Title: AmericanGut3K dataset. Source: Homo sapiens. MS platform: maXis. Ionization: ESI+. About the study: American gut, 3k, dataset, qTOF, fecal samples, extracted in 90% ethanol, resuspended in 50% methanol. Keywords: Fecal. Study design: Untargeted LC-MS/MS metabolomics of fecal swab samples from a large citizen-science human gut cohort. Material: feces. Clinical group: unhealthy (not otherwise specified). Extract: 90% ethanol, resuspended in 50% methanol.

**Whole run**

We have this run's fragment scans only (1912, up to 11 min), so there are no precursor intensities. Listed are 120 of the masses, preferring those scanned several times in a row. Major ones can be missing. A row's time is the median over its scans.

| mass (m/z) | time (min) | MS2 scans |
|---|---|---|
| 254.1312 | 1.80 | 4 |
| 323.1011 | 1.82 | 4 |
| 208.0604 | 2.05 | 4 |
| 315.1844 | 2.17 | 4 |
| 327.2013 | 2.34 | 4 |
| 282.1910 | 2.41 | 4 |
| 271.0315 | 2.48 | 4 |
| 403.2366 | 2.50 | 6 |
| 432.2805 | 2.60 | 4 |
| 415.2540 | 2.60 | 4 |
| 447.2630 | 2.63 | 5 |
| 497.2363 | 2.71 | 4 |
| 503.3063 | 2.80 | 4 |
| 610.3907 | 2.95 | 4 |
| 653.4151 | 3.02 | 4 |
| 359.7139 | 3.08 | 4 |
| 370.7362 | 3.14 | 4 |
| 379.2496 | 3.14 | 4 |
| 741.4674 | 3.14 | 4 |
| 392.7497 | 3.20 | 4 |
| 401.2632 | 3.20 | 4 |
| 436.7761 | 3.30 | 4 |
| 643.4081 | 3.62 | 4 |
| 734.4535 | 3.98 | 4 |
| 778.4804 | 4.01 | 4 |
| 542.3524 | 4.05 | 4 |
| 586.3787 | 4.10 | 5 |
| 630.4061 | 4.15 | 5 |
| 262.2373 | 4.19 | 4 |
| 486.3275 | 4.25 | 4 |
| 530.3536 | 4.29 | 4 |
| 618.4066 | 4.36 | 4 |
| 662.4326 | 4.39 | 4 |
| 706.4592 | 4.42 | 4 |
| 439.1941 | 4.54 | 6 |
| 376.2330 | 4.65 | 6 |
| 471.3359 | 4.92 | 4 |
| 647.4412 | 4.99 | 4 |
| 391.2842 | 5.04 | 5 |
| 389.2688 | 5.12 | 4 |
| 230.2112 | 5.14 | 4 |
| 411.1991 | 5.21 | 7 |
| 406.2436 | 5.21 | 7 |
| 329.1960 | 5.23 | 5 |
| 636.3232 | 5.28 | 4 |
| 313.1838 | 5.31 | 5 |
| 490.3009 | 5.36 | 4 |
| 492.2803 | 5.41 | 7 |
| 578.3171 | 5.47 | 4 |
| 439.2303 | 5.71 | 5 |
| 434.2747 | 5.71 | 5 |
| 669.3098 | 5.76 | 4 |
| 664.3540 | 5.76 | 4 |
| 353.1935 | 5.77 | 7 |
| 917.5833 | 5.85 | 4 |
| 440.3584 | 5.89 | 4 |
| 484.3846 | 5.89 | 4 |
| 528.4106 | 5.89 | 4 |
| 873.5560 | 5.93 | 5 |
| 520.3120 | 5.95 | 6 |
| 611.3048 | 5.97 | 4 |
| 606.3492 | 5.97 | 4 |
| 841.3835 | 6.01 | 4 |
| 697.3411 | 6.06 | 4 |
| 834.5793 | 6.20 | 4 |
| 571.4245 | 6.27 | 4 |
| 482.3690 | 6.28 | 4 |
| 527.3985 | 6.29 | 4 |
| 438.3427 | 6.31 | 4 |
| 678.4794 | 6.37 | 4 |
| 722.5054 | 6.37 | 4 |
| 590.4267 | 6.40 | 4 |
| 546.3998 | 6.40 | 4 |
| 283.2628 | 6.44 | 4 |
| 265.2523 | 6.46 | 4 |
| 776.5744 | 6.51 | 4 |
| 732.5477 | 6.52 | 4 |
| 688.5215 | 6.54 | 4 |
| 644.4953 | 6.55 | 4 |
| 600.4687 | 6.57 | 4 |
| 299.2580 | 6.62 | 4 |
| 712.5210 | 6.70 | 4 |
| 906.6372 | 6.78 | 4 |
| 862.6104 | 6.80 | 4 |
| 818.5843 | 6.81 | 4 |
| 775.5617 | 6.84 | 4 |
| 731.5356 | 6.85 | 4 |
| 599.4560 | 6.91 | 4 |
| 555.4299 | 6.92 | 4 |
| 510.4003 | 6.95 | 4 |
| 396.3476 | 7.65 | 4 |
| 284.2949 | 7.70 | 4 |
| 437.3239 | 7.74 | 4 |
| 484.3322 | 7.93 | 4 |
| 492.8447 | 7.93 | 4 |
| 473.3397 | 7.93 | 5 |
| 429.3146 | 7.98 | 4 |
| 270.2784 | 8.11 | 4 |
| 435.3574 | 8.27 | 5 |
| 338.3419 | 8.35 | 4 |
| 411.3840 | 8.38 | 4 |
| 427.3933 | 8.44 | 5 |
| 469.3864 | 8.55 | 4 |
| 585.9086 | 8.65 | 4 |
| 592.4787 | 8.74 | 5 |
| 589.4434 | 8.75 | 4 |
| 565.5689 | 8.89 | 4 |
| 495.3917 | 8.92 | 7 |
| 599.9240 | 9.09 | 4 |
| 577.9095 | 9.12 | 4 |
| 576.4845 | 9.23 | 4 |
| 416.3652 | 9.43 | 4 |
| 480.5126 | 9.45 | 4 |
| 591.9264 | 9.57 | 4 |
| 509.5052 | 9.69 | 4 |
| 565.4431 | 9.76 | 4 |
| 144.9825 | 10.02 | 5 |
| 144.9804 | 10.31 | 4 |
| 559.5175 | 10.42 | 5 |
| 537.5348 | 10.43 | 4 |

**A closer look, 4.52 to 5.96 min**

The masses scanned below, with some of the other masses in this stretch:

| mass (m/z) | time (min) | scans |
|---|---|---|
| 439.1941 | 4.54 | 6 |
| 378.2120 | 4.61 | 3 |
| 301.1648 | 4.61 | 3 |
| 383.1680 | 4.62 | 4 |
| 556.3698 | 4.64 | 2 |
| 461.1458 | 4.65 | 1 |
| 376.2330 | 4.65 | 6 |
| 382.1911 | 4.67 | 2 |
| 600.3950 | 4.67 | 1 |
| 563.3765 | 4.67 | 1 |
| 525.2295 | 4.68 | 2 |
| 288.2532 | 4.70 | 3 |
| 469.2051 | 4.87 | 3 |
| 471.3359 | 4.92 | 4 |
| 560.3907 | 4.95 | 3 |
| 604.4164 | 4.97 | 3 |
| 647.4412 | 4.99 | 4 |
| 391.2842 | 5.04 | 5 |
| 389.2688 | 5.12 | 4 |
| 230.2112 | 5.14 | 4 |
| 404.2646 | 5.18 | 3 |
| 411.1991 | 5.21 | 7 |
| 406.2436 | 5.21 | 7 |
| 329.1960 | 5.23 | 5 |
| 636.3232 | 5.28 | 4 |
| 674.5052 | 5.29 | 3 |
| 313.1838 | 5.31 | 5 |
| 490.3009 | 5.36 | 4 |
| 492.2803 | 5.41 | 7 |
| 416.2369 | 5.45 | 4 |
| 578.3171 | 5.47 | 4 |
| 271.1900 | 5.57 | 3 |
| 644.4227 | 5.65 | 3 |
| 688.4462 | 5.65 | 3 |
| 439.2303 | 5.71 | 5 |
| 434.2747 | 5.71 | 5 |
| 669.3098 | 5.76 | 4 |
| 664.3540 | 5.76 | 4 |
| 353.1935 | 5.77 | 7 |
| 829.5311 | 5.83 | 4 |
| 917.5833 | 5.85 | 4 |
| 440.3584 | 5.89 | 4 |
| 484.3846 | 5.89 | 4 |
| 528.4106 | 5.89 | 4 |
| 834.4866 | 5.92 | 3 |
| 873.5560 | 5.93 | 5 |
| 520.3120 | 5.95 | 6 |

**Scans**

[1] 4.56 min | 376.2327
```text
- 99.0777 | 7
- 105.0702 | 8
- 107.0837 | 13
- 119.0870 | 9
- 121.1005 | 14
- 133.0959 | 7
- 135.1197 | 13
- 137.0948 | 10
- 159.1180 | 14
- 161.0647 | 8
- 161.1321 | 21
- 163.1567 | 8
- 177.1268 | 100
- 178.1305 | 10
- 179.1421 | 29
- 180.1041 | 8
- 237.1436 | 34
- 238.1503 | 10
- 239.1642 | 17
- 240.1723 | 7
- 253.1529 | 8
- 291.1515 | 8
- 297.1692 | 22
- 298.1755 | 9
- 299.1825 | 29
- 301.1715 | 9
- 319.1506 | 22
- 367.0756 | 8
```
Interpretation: Ion formula probably C18H34NO7+.
Assigned peaks: m/z 297.1692 C16H25O5+ | m/z 239.1642 C14H23O3+ (loss of C4H11NO4) | m/z 179.1421 C12H19O+ (loss of C6H15NO6) | m/z 177.1268 C12H17O+ | m/z 161.1321 C12H17+ | m/z 137.0948 C9H13O+ | m/z 121.1005 C9H13+ | m/z 105.0702 C8H9+

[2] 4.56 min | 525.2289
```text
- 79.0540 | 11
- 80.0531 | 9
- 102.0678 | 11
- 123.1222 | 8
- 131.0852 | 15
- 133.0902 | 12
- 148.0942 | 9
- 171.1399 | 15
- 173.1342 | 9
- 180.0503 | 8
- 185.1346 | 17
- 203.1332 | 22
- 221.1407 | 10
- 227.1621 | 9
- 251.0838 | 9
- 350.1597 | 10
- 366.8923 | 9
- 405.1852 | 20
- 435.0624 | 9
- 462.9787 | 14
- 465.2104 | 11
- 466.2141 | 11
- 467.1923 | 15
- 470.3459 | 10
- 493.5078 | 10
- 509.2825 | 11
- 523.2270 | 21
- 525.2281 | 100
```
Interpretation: Ion formula probably C24H38NaO11+. A better scan would help confirm this.

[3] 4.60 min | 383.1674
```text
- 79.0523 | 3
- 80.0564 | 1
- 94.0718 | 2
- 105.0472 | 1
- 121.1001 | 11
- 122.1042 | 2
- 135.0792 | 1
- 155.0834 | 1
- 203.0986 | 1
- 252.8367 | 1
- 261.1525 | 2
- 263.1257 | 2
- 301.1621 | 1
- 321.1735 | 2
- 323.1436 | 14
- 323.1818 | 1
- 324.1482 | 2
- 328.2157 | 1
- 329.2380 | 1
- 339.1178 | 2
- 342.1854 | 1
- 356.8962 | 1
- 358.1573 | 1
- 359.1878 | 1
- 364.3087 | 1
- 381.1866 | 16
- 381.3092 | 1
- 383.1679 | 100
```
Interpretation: Ion formula probably C17H28NaO8+. A better scan would help confirm this.

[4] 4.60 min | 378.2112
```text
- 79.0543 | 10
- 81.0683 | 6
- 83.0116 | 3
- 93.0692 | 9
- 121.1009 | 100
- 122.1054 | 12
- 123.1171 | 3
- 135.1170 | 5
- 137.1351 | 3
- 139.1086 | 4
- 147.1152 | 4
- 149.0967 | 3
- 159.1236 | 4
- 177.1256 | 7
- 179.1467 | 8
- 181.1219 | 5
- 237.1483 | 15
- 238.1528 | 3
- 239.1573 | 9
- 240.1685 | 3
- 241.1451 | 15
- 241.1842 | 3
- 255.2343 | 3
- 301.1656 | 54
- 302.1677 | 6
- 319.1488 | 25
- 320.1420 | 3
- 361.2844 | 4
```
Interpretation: Ion formula probably C17H32NO8+.
Assigned peaks: m/z 301.1656 C15H25O6+ (loss of C2H7NO2) | m/z 241.1451 C16H19NO+• | m/z 237.1483 C14H21O3+ | m/z 181.1219 C11H17O2+ (loss of C6H15NO6) | m/z 135.1170 C10H15+ | m/z 121.1009 C9H13+ | m/z 93.0692 C7H9+ | m/z 79.0543 C6H7+

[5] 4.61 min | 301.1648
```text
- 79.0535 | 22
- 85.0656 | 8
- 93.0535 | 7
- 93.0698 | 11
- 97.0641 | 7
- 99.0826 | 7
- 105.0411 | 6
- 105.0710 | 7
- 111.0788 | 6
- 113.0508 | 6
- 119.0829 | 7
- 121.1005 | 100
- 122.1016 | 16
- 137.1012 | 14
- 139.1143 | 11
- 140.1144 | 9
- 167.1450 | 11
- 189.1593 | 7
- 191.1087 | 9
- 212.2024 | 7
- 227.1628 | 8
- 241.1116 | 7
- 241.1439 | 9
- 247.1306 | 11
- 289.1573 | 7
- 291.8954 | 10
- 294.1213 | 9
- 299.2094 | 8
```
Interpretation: Ion formula probably C15H25O6+.
Assigned peaks: m/z 241.1439 C13H21O4+ (loss of C2H4O2) | m/z 227.1628 C13H23O3+ (loss of C2H2O3) | m/z 121.1005 C9H13+ (loss of C6H12O6) | m/z 97.0641 C6H9O+ | m/z 93.0698 C7H9+ | m/z 93.0535 C3H9O3+ | m/z 85.0656 C5H9O+ | m/z 79.0535 C6H7+

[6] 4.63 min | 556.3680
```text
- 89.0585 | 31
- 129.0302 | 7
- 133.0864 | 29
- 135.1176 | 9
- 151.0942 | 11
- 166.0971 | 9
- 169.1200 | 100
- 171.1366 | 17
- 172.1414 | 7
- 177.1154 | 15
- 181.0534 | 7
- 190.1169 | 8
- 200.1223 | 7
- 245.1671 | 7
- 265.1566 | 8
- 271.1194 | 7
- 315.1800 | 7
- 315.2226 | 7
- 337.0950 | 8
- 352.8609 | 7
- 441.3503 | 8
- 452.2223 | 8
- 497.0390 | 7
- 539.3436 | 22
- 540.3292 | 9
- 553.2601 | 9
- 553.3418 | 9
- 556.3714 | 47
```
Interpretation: Small ions: 135.1176 C10H15+, 89.0585 C4H9O2+. No formula scored well. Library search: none.

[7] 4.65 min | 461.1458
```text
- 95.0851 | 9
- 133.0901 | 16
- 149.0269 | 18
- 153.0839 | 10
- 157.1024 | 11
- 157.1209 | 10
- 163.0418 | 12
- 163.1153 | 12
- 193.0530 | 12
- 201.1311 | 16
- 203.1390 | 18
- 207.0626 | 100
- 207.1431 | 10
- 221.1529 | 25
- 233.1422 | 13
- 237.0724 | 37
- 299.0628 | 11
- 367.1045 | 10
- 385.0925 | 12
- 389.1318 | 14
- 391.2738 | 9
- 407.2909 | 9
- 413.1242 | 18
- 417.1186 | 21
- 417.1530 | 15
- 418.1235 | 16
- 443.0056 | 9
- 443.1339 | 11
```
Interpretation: Ion formula probably C23H25O10+. A better scan would help confirm this. Some main peaks are unassigned, so the spectrum may be mixed.

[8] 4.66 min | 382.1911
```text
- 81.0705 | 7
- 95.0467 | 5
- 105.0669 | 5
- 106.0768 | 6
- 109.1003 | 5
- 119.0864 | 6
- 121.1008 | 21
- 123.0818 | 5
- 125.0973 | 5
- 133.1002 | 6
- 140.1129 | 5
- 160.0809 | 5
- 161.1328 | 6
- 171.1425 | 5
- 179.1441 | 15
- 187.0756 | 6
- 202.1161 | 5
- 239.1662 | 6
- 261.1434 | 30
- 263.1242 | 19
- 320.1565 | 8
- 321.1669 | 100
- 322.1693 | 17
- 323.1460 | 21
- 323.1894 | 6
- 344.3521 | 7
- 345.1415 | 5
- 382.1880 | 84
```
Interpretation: Likely formula C18H30O7 ([M+Na]+, ion C18H30NaO7+). The selected precursor is its M+1 isotope peak.

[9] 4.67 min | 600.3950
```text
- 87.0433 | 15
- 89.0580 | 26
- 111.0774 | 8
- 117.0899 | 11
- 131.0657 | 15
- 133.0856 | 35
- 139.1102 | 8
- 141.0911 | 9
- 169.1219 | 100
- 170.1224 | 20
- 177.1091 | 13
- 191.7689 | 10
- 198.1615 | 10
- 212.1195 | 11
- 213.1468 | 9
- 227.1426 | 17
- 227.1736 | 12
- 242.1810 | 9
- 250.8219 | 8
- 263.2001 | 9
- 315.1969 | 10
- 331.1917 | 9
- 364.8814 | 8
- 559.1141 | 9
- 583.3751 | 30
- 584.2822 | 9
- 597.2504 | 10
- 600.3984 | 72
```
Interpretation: Small ions: 141.0911 C8H13O2+, 87.0433 C4H7O2+. No formula scored well. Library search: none.

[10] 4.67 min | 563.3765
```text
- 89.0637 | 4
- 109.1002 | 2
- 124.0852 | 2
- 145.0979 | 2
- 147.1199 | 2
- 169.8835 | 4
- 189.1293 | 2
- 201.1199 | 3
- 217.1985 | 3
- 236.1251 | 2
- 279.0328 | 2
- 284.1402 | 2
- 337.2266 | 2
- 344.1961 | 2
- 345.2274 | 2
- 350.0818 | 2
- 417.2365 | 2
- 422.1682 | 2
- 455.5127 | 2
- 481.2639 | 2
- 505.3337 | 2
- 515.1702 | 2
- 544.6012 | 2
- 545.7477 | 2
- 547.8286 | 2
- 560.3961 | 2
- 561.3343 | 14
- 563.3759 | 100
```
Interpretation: The ion is C27H56NaO10+. Another ion of the same compound would help confirm this.

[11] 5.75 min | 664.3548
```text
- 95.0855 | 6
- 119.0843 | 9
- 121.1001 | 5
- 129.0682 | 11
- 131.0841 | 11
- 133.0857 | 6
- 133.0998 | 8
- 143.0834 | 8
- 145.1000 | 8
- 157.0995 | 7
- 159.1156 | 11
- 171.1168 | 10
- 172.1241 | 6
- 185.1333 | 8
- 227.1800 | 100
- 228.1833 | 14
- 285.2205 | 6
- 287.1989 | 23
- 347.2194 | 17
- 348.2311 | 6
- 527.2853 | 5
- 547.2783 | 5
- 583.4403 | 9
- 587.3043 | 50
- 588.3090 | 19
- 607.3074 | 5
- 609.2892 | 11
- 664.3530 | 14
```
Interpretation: Ion formula probably C31H54NO14+. Another ion of the same compound would help confirm this.
Assigned peaks: m/z 664.3530 C31H54NO14+ (precursor) | m/z 587.3043 C29H47O12+ (loss of C2H7NO2) | m/z 527.2853 C27H43O10+ (loss of C4H11NO4) | m/z 348.2311 C24H30NO+ | m/z 347.2194 C21H31O4+ | m/z 287.1989 C19H27O2+ | m/z 285.2205 C20H29O+ | m/z 227.1800 C17H23+ | m/z 185.1333 C14H17+ | m/z 171.1168 C13H15+ | m/z 159.1156 C12H15+ | m/z 145.1000 C11H13+ | m/z 121.1001 C9H13+ | m/z 119.0843 C9H11+ | m/z 95.0855 C7H11+

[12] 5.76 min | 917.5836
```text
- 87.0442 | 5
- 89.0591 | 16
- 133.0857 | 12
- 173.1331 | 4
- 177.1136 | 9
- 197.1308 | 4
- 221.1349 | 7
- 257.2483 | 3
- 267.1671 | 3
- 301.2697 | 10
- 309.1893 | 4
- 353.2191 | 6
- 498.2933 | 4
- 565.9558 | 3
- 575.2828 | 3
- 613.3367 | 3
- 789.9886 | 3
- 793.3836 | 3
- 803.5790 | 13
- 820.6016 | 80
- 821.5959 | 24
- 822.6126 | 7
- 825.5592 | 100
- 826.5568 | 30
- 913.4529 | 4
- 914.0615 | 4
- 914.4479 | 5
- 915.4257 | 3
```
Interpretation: Small ions: 89.0591 C4H9O2+, 87.0442 C4H7O2+. No formula scored well. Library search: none.

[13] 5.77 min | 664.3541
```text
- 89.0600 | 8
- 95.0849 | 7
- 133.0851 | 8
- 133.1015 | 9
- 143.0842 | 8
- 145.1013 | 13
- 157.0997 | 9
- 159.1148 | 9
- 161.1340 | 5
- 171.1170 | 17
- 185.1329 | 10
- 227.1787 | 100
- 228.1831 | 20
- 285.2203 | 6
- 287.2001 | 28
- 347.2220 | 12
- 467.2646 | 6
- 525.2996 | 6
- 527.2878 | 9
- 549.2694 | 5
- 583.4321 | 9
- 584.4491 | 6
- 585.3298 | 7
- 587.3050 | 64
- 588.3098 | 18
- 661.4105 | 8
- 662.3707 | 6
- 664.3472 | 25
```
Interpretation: Ion formula probably C31H54NO14+. Another ion of the same compound would help confirm this.
Assigned peaks: m/z 664.3472 C31H54NO14+ (precursor) | m/z 587.3050 C29H47O12+ (loss of C2H7NO2) | m/z 549.2694 C29H41O10+ | m/z 467.2646 C25H39O8+ (loss of C6H15NO6) | m/z 347.2220 C21H31O4+ | m/z 287.2001 C19H27O2+ | m/z 285.2203 C20H29O+ | m/z 227.1787 C17H23+ | m/z 185.1329 C14H17+ | m/z 171.1170 C13H15+ | m/z 145.1013 C11H13+ | m/z 95.0849 C7H11+ | m/z 89.0600 C4H9O2+

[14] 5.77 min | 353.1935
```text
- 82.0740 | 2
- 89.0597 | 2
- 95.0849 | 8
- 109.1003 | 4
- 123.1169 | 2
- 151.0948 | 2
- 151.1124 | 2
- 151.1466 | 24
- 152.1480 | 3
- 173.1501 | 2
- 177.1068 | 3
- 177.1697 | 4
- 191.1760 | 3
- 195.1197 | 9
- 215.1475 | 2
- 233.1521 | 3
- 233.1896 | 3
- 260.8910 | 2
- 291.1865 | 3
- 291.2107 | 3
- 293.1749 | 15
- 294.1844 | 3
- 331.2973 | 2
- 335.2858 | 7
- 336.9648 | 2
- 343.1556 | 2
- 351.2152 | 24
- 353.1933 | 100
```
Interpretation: The ion is C17H30NaO6+. A better scan would help confirm this.

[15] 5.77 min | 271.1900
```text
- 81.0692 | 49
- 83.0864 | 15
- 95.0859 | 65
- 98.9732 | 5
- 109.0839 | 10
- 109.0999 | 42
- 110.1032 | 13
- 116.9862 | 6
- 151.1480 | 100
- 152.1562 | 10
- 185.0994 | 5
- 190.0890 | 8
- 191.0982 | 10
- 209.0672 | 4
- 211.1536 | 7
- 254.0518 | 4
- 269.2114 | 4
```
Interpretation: Likely formula C15H26O4 ([M+H]+, ion C15H27O4+).
Structure candidates for C15H26O4 [M+H]+, most likely first: [(Z)-2-acetyloxyundec-5-enyl] acetate, CCCCCC=CCCC(COC(C)=O)OC(C)=O: 8% | CC(=O)OCCC1C(C)(C)CCCC1(C)OC(C)=O: 4% | CCCCCC=CCC(CCOC(C)=O)OC(C)=O (in silico): 3% | something else: 85%
Assigned peaks: m/z 151.1480 C11H19+ (loss of C4H8O4) | m/z 109.0999 C8H13+ (loss of C7H14O4) | m/z 95.0859 C7H11+ (loss of C8H16O4) | m/z 81.0692 C6H9+ (loss of C9H18O4)

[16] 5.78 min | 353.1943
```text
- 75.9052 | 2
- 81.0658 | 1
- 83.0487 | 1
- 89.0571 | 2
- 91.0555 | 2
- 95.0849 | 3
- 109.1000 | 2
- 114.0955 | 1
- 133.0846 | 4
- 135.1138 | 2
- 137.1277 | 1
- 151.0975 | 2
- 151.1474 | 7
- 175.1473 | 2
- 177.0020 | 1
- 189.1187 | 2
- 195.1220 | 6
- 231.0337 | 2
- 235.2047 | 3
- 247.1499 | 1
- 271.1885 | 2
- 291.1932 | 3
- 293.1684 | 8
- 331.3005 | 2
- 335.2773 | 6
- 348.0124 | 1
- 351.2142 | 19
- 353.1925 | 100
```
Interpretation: The ion is C17H30NaO6+. A better scan would help confirm this.

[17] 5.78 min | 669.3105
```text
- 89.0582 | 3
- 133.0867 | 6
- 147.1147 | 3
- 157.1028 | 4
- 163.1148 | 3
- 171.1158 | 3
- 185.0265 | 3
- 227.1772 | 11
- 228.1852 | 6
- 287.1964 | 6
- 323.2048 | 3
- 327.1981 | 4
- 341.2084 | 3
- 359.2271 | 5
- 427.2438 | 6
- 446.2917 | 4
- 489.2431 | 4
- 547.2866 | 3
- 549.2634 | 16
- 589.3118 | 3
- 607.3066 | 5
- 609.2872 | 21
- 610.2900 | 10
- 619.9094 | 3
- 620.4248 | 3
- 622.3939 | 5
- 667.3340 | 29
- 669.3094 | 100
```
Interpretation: Ion formula probably C31H50NaO14+.
Assigned peaks: m/z 669.3094 C31H50NaO14+ (precursor) | m/z 609.2872 C29H46NaO12+ (loss of C2H4O2) | m/z 607.3066 C30H48NaO11+ (loss of CH2O3) | m/z 549.2634 C27H42NaO10+ (loss of C4H8O4) | m/z 489.2431 C25H38NaO8+ (loss of C6H12O6) | m/z 427.2438 C24H36NaO5+ | m/z 323.2048 C15H31O7+ | m/z 287.1964 C17H28NaO2+ | m/z 171.1158 C13H15+

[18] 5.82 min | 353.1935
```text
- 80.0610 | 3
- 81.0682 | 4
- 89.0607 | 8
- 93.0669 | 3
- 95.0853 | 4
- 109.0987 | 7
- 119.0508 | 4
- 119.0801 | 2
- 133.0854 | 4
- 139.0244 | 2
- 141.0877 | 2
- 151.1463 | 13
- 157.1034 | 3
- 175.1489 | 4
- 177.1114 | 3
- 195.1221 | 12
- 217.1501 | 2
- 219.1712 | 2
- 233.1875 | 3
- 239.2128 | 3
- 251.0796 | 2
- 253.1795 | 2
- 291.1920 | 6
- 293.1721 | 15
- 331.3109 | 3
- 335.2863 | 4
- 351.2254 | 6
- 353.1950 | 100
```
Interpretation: Ion formula probably C17H30NaO6+.
Assigned peaks: m/z 353.1950 C17H30NaO6+ (precursor) | m/z 293.1721 C15H26NaO4+ (loss of C2H4O2) | m/z 291.1920 C16H28NaO3+ (loss of CH2O3) | m/z 253.1795 C15H25O3+ (loss of C2H5NaO3) | m/z 233.1875 C14H26NaO+ (loss of C3H4O5) | m/z 219.1712 C13H24NaO+ (loss of C4H6O5) | m/z 195.1221 C8H19O5+ (loss of C9H11NaO) | m/z 175.1489 C13H19+ | m/z 141.0877 C6H14NaO2+ | m/z 139.0244 C3H7O6+ | m/z 95.0853 C7H11+

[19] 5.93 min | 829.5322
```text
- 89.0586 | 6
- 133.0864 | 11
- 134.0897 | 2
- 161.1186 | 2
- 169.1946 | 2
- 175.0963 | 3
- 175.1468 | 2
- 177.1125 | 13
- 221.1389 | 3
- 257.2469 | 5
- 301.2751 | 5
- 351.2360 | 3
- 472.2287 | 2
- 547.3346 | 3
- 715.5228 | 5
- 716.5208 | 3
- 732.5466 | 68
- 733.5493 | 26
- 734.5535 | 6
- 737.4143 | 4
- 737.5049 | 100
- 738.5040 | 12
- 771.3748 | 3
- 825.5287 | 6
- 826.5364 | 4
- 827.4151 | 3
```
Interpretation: Small ions: 89.0586 C4H9O2+. No formula scored well. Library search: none.

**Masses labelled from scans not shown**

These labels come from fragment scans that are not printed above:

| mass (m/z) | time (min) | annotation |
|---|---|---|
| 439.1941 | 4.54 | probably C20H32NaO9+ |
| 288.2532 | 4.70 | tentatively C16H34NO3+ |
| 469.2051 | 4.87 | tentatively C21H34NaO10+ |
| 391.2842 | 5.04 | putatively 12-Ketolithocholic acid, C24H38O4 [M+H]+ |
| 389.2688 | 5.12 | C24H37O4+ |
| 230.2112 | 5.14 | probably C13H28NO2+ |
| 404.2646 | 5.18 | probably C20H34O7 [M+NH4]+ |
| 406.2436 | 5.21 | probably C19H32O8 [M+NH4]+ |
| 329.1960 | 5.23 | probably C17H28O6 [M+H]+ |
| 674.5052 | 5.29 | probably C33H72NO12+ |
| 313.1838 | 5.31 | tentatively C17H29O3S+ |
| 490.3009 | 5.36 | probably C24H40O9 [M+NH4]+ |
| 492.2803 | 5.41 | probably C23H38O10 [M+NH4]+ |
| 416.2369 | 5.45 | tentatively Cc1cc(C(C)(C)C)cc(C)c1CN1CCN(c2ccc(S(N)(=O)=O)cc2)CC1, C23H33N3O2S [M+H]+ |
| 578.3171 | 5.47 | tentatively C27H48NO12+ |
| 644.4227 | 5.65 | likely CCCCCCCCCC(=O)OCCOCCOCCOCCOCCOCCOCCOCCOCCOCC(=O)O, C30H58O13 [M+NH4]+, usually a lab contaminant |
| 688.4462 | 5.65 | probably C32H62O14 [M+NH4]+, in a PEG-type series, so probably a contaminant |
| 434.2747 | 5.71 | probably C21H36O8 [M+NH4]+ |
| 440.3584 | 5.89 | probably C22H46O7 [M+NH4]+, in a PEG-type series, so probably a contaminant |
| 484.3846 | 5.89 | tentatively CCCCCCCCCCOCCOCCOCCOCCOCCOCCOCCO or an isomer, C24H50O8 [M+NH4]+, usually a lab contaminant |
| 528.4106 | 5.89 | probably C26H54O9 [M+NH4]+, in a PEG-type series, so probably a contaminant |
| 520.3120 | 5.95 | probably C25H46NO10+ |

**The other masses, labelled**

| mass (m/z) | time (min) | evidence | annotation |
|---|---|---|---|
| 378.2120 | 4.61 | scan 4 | tentatively C17H32NO8+ |
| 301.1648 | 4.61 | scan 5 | tentatively C15H25O6+ |
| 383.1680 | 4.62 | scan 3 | tentatively C17H28NaO8+ |
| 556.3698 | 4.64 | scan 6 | unknown |
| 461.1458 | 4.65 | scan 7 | tentatively C23H25O10+ (the spectrum may be mixed) |
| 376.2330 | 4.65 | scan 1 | tentatively C18H34NO7+ |
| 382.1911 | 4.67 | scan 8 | perhaps an isotope peak of C18H30NaO7+ |
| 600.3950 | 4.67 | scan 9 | unknown |
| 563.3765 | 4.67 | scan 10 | probably C27H56NaO10+ |
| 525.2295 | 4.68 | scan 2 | tentatively C24H38NaO11+ |
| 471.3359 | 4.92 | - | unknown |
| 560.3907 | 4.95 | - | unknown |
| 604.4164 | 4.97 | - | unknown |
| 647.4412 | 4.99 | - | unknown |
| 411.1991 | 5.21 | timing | probably [M+Na]+ of the molecule that gives 406.2436 (C19H32O8) |
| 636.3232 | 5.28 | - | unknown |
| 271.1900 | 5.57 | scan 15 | probably C15H26O4 [M+H]+ |
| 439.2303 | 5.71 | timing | probably [M+Na]+ of the molecule that gives 434.2747 (C21H36O8) |
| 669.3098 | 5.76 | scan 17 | tentatively C31H50NaO14+ |
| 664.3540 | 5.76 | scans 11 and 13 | tentatively C31H54NO14+ |
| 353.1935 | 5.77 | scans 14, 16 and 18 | probably C17H30NaO6+ |
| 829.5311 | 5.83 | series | probably an ethoxylated polymer, in a series with steps of C2H4O |
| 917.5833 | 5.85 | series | probably an ethoxylated polymer, in a series with steps of C2H4O |
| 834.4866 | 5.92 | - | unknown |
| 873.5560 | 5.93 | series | probably an ethoxylated polymer, in a series with steps of C2H4O |

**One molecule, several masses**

- At 5.21 min, 2 masses probably come from one molecule, C19H32O8: 406.2436 [M+NH4]+ and 411.1991 [M+Na]+.
- At 5.71 min, 2 masses probably come from one molecule, C21H36O8: 434.2747 [M+NH4]+ and 439.2303 [M+Na]+.